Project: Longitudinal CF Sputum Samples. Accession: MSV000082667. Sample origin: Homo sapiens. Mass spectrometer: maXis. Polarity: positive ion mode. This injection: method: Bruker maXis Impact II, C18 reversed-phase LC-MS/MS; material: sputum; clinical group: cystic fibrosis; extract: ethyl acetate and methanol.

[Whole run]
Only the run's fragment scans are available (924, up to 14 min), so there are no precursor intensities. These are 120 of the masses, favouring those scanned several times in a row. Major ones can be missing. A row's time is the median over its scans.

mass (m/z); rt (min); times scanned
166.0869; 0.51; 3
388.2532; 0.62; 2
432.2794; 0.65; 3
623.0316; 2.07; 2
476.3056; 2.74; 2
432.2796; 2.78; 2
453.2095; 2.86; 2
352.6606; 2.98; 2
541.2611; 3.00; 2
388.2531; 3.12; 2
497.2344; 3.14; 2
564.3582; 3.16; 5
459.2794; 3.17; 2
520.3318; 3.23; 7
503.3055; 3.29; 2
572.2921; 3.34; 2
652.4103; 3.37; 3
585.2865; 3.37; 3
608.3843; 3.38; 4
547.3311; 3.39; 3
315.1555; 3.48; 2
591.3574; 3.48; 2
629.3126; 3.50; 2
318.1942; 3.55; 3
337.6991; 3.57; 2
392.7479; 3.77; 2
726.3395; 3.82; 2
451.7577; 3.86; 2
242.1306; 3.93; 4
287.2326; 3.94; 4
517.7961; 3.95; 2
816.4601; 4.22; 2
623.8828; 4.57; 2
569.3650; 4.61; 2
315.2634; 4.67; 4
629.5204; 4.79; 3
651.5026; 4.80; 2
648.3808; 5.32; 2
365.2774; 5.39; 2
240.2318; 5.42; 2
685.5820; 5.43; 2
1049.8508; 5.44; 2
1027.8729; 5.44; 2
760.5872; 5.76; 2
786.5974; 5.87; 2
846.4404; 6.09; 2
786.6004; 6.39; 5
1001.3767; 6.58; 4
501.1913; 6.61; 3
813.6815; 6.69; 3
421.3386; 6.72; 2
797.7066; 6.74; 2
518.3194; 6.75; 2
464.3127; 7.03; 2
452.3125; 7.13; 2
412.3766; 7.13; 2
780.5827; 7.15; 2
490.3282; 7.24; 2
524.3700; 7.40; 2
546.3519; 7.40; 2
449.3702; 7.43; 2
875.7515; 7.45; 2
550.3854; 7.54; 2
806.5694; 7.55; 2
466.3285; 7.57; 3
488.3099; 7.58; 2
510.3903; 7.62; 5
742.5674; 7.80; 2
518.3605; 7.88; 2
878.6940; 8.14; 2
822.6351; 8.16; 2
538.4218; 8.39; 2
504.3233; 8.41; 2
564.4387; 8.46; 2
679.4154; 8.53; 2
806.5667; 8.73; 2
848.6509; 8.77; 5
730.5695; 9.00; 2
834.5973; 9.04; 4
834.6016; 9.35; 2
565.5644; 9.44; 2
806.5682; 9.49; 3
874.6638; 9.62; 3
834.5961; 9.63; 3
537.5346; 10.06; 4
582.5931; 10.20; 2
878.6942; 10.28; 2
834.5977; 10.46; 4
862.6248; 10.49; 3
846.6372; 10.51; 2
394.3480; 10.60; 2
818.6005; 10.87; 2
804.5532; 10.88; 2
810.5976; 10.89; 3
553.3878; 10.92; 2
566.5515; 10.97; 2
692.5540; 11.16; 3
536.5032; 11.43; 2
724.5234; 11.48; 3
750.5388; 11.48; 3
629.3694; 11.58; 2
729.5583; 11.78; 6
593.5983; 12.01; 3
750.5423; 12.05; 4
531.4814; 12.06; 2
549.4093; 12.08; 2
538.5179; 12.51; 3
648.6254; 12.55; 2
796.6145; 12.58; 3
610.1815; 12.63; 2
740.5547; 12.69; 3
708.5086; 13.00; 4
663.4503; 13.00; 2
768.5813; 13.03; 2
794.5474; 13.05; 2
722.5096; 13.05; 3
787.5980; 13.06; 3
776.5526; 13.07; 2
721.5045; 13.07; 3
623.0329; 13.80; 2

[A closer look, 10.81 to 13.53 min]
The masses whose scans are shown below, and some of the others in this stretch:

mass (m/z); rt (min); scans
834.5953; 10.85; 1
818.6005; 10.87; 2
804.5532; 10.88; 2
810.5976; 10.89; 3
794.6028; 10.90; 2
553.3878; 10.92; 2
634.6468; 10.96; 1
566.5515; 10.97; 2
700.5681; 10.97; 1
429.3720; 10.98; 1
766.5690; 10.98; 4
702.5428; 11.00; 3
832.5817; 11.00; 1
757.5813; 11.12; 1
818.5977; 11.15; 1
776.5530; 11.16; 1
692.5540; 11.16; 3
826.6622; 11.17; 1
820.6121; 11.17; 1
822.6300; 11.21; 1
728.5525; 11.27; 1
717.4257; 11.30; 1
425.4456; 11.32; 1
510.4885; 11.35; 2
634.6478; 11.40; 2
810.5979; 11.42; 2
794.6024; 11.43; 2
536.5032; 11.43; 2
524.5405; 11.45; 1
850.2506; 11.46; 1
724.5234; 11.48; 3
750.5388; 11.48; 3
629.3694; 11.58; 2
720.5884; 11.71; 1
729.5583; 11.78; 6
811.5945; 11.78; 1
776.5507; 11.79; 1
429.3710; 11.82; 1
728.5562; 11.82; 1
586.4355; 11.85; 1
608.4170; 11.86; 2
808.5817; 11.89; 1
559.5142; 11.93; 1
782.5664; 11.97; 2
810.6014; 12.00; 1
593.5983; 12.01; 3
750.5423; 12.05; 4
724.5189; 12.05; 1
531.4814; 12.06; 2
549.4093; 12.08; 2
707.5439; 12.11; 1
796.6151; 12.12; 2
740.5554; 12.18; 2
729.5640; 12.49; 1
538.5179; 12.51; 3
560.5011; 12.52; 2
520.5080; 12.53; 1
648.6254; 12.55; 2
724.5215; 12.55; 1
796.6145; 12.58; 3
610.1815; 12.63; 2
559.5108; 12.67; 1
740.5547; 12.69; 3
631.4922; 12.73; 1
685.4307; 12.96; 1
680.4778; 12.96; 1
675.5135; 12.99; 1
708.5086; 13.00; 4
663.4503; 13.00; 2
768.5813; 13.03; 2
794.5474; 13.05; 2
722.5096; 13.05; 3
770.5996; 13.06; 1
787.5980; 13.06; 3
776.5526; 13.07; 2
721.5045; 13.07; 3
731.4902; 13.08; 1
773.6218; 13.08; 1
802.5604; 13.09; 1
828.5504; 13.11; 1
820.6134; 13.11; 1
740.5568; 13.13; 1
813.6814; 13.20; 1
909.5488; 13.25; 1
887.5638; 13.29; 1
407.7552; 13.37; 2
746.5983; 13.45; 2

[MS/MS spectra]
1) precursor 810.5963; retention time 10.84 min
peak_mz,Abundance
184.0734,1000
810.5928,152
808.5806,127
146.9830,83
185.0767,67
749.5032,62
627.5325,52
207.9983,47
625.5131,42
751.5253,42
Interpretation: C46H85NO8P+; most likely C46H84NO8P as [M+H]+. No structure assigned. Likely class: Glycerophospholipids.
Fragment ions: 810.5928 = precursor | 751.5253 = C43H76O8P+ (C3H9N lost) | 627.5325 = C41H71O4+ | 146.9830 = C4H4O4P+

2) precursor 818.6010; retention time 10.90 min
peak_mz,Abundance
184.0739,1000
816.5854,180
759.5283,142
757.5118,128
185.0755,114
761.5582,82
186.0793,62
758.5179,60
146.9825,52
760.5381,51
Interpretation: Probably PC O-40:7, C48H84NO7P, as [M+H]+. This scan alone may not settle the call.
Fragment ions: 759.5283 = C45H76O7P+ (C3H9N lost)

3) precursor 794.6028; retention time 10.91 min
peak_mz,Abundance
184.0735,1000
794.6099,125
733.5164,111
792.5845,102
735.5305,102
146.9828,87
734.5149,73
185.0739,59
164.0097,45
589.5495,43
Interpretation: Best ion formula, uncertain: C46H85NO7P+.
Fragment ions: 794.6099 = precursor | 735.5305 = C43H76O7P+ (C3H9N lost) | 164.0097 = C4H7NO4P+

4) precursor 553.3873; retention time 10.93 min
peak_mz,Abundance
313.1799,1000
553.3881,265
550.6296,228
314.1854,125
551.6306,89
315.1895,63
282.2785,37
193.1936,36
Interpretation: Best ion formula, uncertain: C30H58NaO5S+.
Fragment ions: 553.3881 = precursor | 313.1799 = C15H30NaO3S+
Structure candidates for C30H58O5S [M+Na]+, most likely first: Didodecyl 3,3'-sulphinylbispropionate, CCCCCCCCCCCCOC(=O)CC[S+]([O-])CCC(=O)OCCCCCCCCCCCC, p=0.25 | something else, p=0.75

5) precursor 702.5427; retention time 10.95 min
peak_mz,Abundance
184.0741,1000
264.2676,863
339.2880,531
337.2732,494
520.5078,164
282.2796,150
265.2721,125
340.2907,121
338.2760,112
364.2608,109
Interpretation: Best ion formula, uncertain: C39H77NO7P+.
Fragment ions: 520.5078 = C34H66NO2+ | 364.2608 = C18H39NO4P+ | 339.2880 = C21H39O3+ | 337.2732 = C21H37O3+ | 282.2796 = C18H36NO+ | 264.2676 = C18H34N+

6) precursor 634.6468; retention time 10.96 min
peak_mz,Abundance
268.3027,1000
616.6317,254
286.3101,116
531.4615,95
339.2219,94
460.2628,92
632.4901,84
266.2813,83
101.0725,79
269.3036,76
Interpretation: Composition C42H84NO2+; not identified further. This scan alone may not settle the call. Much of the strong signal is not assigned to this ion.

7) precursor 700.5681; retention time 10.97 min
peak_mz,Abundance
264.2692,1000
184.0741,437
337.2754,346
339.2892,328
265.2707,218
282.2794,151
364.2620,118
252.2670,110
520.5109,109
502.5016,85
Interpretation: Lipid: HexCer 18:1;O2/16:0 (C40H77NO8, [M+H]+).
Fragment ions: 364.2620 = C25H34NO+ | 339.2892 = C21H39O3+ | 337.2754 = C24H35N+• | 282.2794 = C18H36NO+ | 264.2692 = C18H34N+

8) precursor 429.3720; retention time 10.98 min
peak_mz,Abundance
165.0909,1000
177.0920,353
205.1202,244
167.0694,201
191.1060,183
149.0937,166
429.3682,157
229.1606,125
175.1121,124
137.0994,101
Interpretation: Composition C29H49O2+; not identified further.
Fragment ions: 429.3682 = precursor | 191.1060 = C12H15O2+ | 175.1121 = C12H15O+ | 165.0909 = C10H13O2+

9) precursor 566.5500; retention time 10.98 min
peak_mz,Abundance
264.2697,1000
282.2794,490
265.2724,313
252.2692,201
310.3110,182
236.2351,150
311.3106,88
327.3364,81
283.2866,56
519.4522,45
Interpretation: [M+H]+ of Cer 18:1;O2/18:0, C36H71NO3 (rule-based lipid annotation). Double-bond positions are not determined.
Fragment ions: 310.3110 = C20H40NO+ | 282.2794 = C18H36NO+ | 252.2692 = C17H34N+

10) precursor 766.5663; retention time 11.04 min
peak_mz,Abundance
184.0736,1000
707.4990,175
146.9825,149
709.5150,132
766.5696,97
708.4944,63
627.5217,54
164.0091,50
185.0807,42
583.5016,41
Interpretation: Best ion formula, uncertain: C42H82NNaO7P+. Likely class: Glycerophospholipids.
Fragment ions: 709.5150 = C39H75NaO7P+ (C3H7N lost) | 708.4944 = C38H72NNaO7P+ (C4H10 lost) | 707.4990 = C39H73NaO7P+ (C3H9N lost) | 185.0807 = C9H13O4+ | 164.0091 = C2H8NNaO4P+ | 146.9825 = C2H5NaO4P+

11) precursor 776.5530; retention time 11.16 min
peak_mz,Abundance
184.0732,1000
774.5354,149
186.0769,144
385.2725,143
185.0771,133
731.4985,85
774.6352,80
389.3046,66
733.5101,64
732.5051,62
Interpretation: Best ion formula, uncertain: C45H79NO7P+. Likely class: Glycerophospholipids.
Fragment ions: 731.4985 = C43H72O7P+ (C2H7N lost) | 389.3046 = C25H41O3+ | 385.2725 = C25H37O3+

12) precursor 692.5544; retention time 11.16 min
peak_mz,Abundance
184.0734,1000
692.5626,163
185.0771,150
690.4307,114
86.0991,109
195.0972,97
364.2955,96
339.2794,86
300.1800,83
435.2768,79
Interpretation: Lipid: PC O-30:0 (C38H78NO7P, [M+H]+).

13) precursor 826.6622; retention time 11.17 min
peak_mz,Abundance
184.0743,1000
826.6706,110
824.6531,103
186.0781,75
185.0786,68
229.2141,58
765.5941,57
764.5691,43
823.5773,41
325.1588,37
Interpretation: Lipid: PC O-40:3 (C48H92NO7P, [M+H]+).

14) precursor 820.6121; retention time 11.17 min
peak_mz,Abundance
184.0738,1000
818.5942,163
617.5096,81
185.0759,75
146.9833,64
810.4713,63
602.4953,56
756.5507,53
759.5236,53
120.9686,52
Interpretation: A weak lead: PC O-40:7, C48H84NO7P, [M+H]+. The selected precursor is its M+2 isotope peak.

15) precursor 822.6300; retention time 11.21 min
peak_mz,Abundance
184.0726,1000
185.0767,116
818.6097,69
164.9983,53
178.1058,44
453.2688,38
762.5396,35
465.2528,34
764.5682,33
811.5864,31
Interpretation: A weak lead: PC O-40:6, C48H86NO7P, [M+H]+. The selected precursor is its M+2 isotope peak.

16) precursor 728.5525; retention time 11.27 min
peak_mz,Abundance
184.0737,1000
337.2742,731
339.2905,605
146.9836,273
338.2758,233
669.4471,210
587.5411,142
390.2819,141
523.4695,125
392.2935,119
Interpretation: Best ion formula, uncertain: C41H79NO7P+.
Fragment ions: 587.5411 = C39H71O3+ | 523.4695 = C33H63O4+ | 339.2905 = C24H37N+• | 337.2742 = C21H37O3+ | 146.9836 = C4H4O4P+

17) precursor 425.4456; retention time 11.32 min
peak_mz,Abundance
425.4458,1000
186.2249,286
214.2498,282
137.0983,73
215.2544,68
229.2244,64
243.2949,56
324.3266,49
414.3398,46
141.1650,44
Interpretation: Best ion formula, uncertain: C27H57N2O+. This scan alone may not settle the call.

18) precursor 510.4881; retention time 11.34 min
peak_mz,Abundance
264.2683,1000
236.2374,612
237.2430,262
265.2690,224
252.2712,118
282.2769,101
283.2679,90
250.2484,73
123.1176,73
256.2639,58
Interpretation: Cer 32:1;O2, C32H63NO3, [M+H]+; ceramide by its class-specific fragments.
Fragment ions: 264.2683 = C18H34N+ | 256.2639 = C16H34NO+ | 236.2374 = C16H30N+ | 123.1176 = C9H15+

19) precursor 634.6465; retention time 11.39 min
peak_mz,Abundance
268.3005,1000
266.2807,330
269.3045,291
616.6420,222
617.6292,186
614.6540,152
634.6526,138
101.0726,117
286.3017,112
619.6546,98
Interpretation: Best ion formula, uncertain: C42H84NO2+.

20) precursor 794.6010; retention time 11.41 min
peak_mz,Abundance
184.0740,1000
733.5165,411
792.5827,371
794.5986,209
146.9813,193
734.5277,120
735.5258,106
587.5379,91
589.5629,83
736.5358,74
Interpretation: Composition C46H85NO7P+; not identified further. This scan alone may not settle the call.

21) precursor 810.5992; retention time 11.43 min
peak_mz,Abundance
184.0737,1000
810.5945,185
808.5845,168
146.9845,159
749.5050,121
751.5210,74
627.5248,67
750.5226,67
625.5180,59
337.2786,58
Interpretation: C46H85NO8P+; most likely C46H84NO8P as [M+H]+. No structure assigned.
Fragment ions: 810.5945 = precursor | 146.9845 = C4H4O4P+

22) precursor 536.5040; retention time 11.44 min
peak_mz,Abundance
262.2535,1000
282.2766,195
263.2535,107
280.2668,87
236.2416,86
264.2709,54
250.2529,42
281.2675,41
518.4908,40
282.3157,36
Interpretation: A weak lead: Cer 34:2;O2, C34H65NO3, [M+H]+.
Fragment ions: 518.4908 = C34H64NO2+ (H2O lost) | 262.2535 = C18H32N+ | 250.2529 = C17H32N+

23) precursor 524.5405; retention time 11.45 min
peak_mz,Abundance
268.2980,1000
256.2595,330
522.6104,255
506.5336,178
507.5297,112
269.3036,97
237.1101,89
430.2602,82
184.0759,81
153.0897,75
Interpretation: Composition C34H70NO2+; not identified further. This scan alone may not settle the call.

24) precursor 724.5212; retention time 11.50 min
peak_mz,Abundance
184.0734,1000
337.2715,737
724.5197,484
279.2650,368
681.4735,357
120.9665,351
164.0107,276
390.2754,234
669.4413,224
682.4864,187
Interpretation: Best ion formula, uncertain: C39H76NNaO7P+. This scan alone may not settle the call.
Fragment ions: 724.5197 = precursor | 337.2715 = C19H38NaO3+ | 279.2650 = C17H36NaO+

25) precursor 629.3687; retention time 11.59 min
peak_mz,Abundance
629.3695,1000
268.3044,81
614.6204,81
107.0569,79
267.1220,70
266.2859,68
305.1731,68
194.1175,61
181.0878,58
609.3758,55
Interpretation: Best ion formula, uncertain: C38H55NaO4P+. Another ion of the same compound would help confirm this.

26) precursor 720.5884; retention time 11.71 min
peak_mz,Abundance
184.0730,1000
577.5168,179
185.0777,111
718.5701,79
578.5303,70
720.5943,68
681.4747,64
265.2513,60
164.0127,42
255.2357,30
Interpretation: [M+H]+ of PC O-32:0, C40H82NO7P (rule-based lipid annotation).
Fragment ions: 720.5943 = precursor | 577.5168 = C37H69O4+ | 265.2513 = C18H33O+

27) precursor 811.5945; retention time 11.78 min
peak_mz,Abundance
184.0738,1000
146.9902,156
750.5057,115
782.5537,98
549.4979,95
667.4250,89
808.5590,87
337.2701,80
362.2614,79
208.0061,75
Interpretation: Best ion formula, uncertain: C45H84N2O8P+.
Fragment ions: 337.2701 = C16H37N2O5+

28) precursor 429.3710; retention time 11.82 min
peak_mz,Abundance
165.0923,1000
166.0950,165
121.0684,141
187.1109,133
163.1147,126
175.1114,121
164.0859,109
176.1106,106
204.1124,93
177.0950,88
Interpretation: Composition C29H49O2+; not identified further.

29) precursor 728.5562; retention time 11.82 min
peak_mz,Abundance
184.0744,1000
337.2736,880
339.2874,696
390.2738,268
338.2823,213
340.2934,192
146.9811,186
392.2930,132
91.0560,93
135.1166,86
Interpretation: Composition C41H79NO7P+; not identified further. This scan alone may not settle the call.

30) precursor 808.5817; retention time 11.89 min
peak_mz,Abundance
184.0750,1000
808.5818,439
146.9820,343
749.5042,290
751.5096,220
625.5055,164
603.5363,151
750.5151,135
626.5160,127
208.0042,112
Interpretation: Probably PC 38:5, C46H82NO8P, as [M+H]+.
Fragment ions: 808.5818 = precursor | 626.5160 = C40H68NO4+

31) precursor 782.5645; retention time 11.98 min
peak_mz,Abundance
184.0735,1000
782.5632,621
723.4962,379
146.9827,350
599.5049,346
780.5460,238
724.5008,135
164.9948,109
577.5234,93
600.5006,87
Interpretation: Composition C42H82NNaO8P+; not identified further.
Fragment ions: 782.5632 = precursor | 599.5049 = C39H67O4+

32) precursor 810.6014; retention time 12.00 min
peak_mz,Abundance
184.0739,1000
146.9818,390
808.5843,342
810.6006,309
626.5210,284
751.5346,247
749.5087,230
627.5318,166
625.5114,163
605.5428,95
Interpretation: Best ion formula, uncertain: C46H85NO8P+.

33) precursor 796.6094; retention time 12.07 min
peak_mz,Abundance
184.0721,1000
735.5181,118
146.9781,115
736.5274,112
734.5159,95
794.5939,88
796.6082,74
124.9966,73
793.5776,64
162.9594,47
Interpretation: Best ion formula, uncertain: C46H85NO7P+. The selected precursor is its M+2 isotope peak.

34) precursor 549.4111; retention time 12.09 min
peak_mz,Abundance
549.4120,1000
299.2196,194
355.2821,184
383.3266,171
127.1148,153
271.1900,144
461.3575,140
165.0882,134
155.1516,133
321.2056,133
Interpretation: C31H58NaO6+; most likely C31H58O6 as [M+Na]+. No structure assigned.

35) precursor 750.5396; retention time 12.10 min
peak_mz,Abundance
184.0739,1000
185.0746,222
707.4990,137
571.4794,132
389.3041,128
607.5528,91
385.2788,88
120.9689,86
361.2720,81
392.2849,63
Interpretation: Best ion formula, uncertain: C43H77NO7P+.
Fragment ions: 707.4990 = C41H72O7P+ (C2H5N lost) | 389.3041 = C25H41O3+ | 361.2720 = C23H37O3+ | 120.9689 = C2H2O4P+

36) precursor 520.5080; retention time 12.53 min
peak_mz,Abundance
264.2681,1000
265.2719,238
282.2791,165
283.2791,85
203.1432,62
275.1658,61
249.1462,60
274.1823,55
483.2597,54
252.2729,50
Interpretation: Cer 18:1;O2/16:0, C34H67NO3, [M+H-H2O]+; ceramide by its class-specific fragments. Double-bond positions are not determined.
Fragment ions: 282.2791 = C18H36NO+ | 264.2681 = C18H34N+ | 203.1432 = C14H19O+

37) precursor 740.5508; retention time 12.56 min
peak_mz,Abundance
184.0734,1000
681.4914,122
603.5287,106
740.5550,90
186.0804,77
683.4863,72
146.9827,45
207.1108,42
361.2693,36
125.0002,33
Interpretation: Composition C40H80NNaO7P+; not identified further. Likely class: Glycerophospholipids.

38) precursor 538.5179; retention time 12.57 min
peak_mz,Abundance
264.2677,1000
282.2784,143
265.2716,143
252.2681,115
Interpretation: Comes out with scan 36, and together they fit one molecule, C34H67NO3, as [M+H-H2O]+ there and [M+H]+ here. Cer 18:1;O2/16:0, C34H67NO3, [M+H]+; ceramide by its class-specific fragments.
Fragment ions: 282.2784 = C18H36NO+ | 264.2677 = C18H34N+ | 252.2681 = C17H34N+

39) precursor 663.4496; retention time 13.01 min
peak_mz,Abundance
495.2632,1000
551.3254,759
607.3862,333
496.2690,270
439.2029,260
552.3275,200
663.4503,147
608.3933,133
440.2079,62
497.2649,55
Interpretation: [M+H]+ of Tris(2,4-di-tert-butylphenyl)phosphate (C42H63O4P); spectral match. CC(C)(C)c1cc(C(C)(C)C)ccc1OP(=O)(Oc1ccc(C(C)(C)C)cc1C(C)(C)C)Oc1ccc(C(C)(C)C)cc1C(C)(C)C.
Fragment ions: 663.4503 = precursor | 495.2632 = C30H40O4P+ | 439.2029 = C26H32O4P+

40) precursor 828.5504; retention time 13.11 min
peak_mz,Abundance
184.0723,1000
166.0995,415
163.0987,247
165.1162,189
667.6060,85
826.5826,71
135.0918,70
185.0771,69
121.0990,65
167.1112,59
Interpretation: PC 40:9, C48H78NO8P, [M+H]+; phosphatidylcholine by its class-specific fragments.
Fragment ions: 163.0987 = C10H13NO+•

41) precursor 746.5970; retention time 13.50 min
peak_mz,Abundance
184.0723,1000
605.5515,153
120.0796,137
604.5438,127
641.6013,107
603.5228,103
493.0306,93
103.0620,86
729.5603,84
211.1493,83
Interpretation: No confident formula. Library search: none.

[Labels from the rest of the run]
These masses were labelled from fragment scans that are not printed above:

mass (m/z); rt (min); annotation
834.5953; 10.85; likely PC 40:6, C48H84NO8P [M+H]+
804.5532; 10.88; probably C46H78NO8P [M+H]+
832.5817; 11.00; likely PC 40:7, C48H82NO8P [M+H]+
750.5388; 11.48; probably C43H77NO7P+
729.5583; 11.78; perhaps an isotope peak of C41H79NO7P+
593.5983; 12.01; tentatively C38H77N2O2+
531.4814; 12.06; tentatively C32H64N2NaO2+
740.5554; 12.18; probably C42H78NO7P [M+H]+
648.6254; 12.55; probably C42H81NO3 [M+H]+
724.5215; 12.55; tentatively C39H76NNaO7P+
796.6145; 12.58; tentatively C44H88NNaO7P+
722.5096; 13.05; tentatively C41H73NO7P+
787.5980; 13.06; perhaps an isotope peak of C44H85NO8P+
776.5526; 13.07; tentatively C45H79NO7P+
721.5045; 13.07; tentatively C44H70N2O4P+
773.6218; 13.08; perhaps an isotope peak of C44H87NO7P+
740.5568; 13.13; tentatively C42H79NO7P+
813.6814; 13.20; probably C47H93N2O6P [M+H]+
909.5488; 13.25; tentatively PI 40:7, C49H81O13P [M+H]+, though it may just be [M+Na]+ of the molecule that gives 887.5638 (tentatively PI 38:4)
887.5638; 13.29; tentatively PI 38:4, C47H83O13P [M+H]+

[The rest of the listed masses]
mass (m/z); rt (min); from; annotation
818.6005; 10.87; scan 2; likely PC O-40:7, C48H84NO7P [M+H]+
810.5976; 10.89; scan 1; probably C46H84NO8P [M+H]+
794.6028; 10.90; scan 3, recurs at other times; tentatively C46H85NO7P+ (perhaps background, or a peak's tail)
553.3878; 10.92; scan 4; tentatively C30H58NaO5S+
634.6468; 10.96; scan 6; probably C42H84NO2+ (the spectrum may be mixed)
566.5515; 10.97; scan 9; Cer 18:1;O2/18:0, C36H71NO3 [M+H]+
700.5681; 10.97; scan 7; HexCer 18:1;O2/16:0, C40H77NO8 [M+H]+
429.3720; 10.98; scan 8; C29H49O2+
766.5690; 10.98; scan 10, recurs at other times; tentatively C42H82NNaO7P+ (perhaps background, or a peak's tail)
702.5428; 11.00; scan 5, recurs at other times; tentatively C39H77NO7P+ (perhaps background, or a peak's tail)
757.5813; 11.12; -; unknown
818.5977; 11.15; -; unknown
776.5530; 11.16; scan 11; tentatively C45H79NO7P+
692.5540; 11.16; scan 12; PC O-30:0, C38H78NO7P [M+H]+
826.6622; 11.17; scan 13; PC O-40:3, C48H92NO7P [M+H]+
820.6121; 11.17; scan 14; perhaps an isotope peak of C48H85NO7P+
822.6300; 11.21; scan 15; perhaps an isotope peak of C48H87NO7P+
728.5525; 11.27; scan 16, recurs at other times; tentatively C41H79NO7P+ (perhaps background, or a peak's tail)
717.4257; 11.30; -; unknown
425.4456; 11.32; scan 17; tentatively C27H57N2O+
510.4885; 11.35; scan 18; Cer 32:1;O2, C32H63NO3 [M+H]+
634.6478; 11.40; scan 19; tentatively C42H84NO2+
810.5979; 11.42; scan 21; probably C46H84NO8P [M+H]+
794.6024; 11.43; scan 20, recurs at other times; probably C46H85NO7P+ (perhaps background, or a peak's tail)
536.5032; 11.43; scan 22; tentatively Cer 34:2;O2, C34H65NO3 [M+H]+
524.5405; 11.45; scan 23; probably C34H70NO2+
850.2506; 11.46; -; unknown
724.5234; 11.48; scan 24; tentatively C39H76NNaO7P+
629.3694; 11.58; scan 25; tentatively C38H55NaO4P+
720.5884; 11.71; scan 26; PC O-32:0, C40H82NO7P [M+H]+
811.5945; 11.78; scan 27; tentatively C45H84N2O8P+
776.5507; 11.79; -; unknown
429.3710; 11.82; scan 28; probably C29H49O2+
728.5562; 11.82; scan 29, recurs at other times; probably C41H79NO7P+ (perhaps background, or a peak's tail)
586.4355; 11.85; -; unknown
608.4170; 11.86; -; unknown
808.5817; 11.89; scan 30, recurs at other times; likely PC 38:5, C46H82NO8P [M+H]+ (perhaps background, or a peak's tail)
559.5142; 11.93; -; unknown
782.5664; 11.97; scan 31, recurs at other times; C42H82NNaO8P+ (perhaps background, or a peak's tail)
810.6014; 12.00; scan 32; tentatively C46H85NO8P+
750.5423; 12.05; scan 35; tentatively C43H77NO7P+
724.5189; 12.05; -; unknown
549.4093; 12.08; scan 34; probably C31H58O6 [M+Na]+
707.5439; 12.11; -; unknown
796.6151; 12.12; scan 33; perhaps an isotope peak of C46H85NO7P+
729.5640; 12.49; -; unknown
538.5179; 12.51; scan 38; Cer 18:1;O2/16:0, C34H67NO3 [M+H]+
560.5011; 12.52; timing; probably [M+Na]+ of the molecule that gives 538.5179 (Cer 18:1;O2/16:0)
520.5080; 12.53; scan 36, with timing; probably [M+H-H2O]+ of the molecule that gives 538.5179 (Cer 18:1;O2/16:0)
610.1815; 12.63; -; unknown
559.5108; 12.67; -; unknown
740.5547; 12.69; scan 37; C40H80NNaO7P+
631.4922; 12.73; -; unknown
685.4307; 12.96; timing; probably [M+Na]+ of the molecule that gives 663.4503 (putatively Tris(2,4-di-tert-butylphenyl)phosphate), usually a lab contaminant
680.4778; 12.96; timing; probably [M+NH4]+ of the molecule that gives 663.4503 (putatively Tris(2,4-di-tert-butylphenyl)phosphate), usually a lab contaminant
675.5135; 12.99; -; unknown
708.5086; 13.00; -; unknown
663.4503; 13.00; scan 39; putatively Tris(2,4-di-tert-butylphenyl)phosphate, C42H63O4P [M+H]+, usually a lab contaminant
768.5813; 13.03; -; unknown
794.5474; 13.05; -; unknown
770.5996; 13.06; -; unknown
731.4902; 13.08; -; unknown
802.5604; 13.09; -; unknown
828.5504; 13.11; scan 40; PC 40:9, C48H78NO8P [M+H]+
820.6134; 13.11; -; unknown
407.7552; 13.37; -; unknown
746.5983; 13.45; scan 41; unknown

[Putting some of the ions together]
- At 12.51 min, 3 masses probably come from one molecule, Cer 18:1;O2/16:0 (C34H67NO3): 538.5179 [M+H]+, 560.5011 [M+Na]+ and 520.5080 [M+H-H2O]+.
- At 13.00 min, 3 masses probably come from one molecule, putatively Tris(2,4-di-tert-butylphenyl)phosphate (C42H63O4P), usually a lab contaminant: 663.4503 [M+H]+, 685.4307 [M+Na]+ and 680.4778 [M+NH4]+.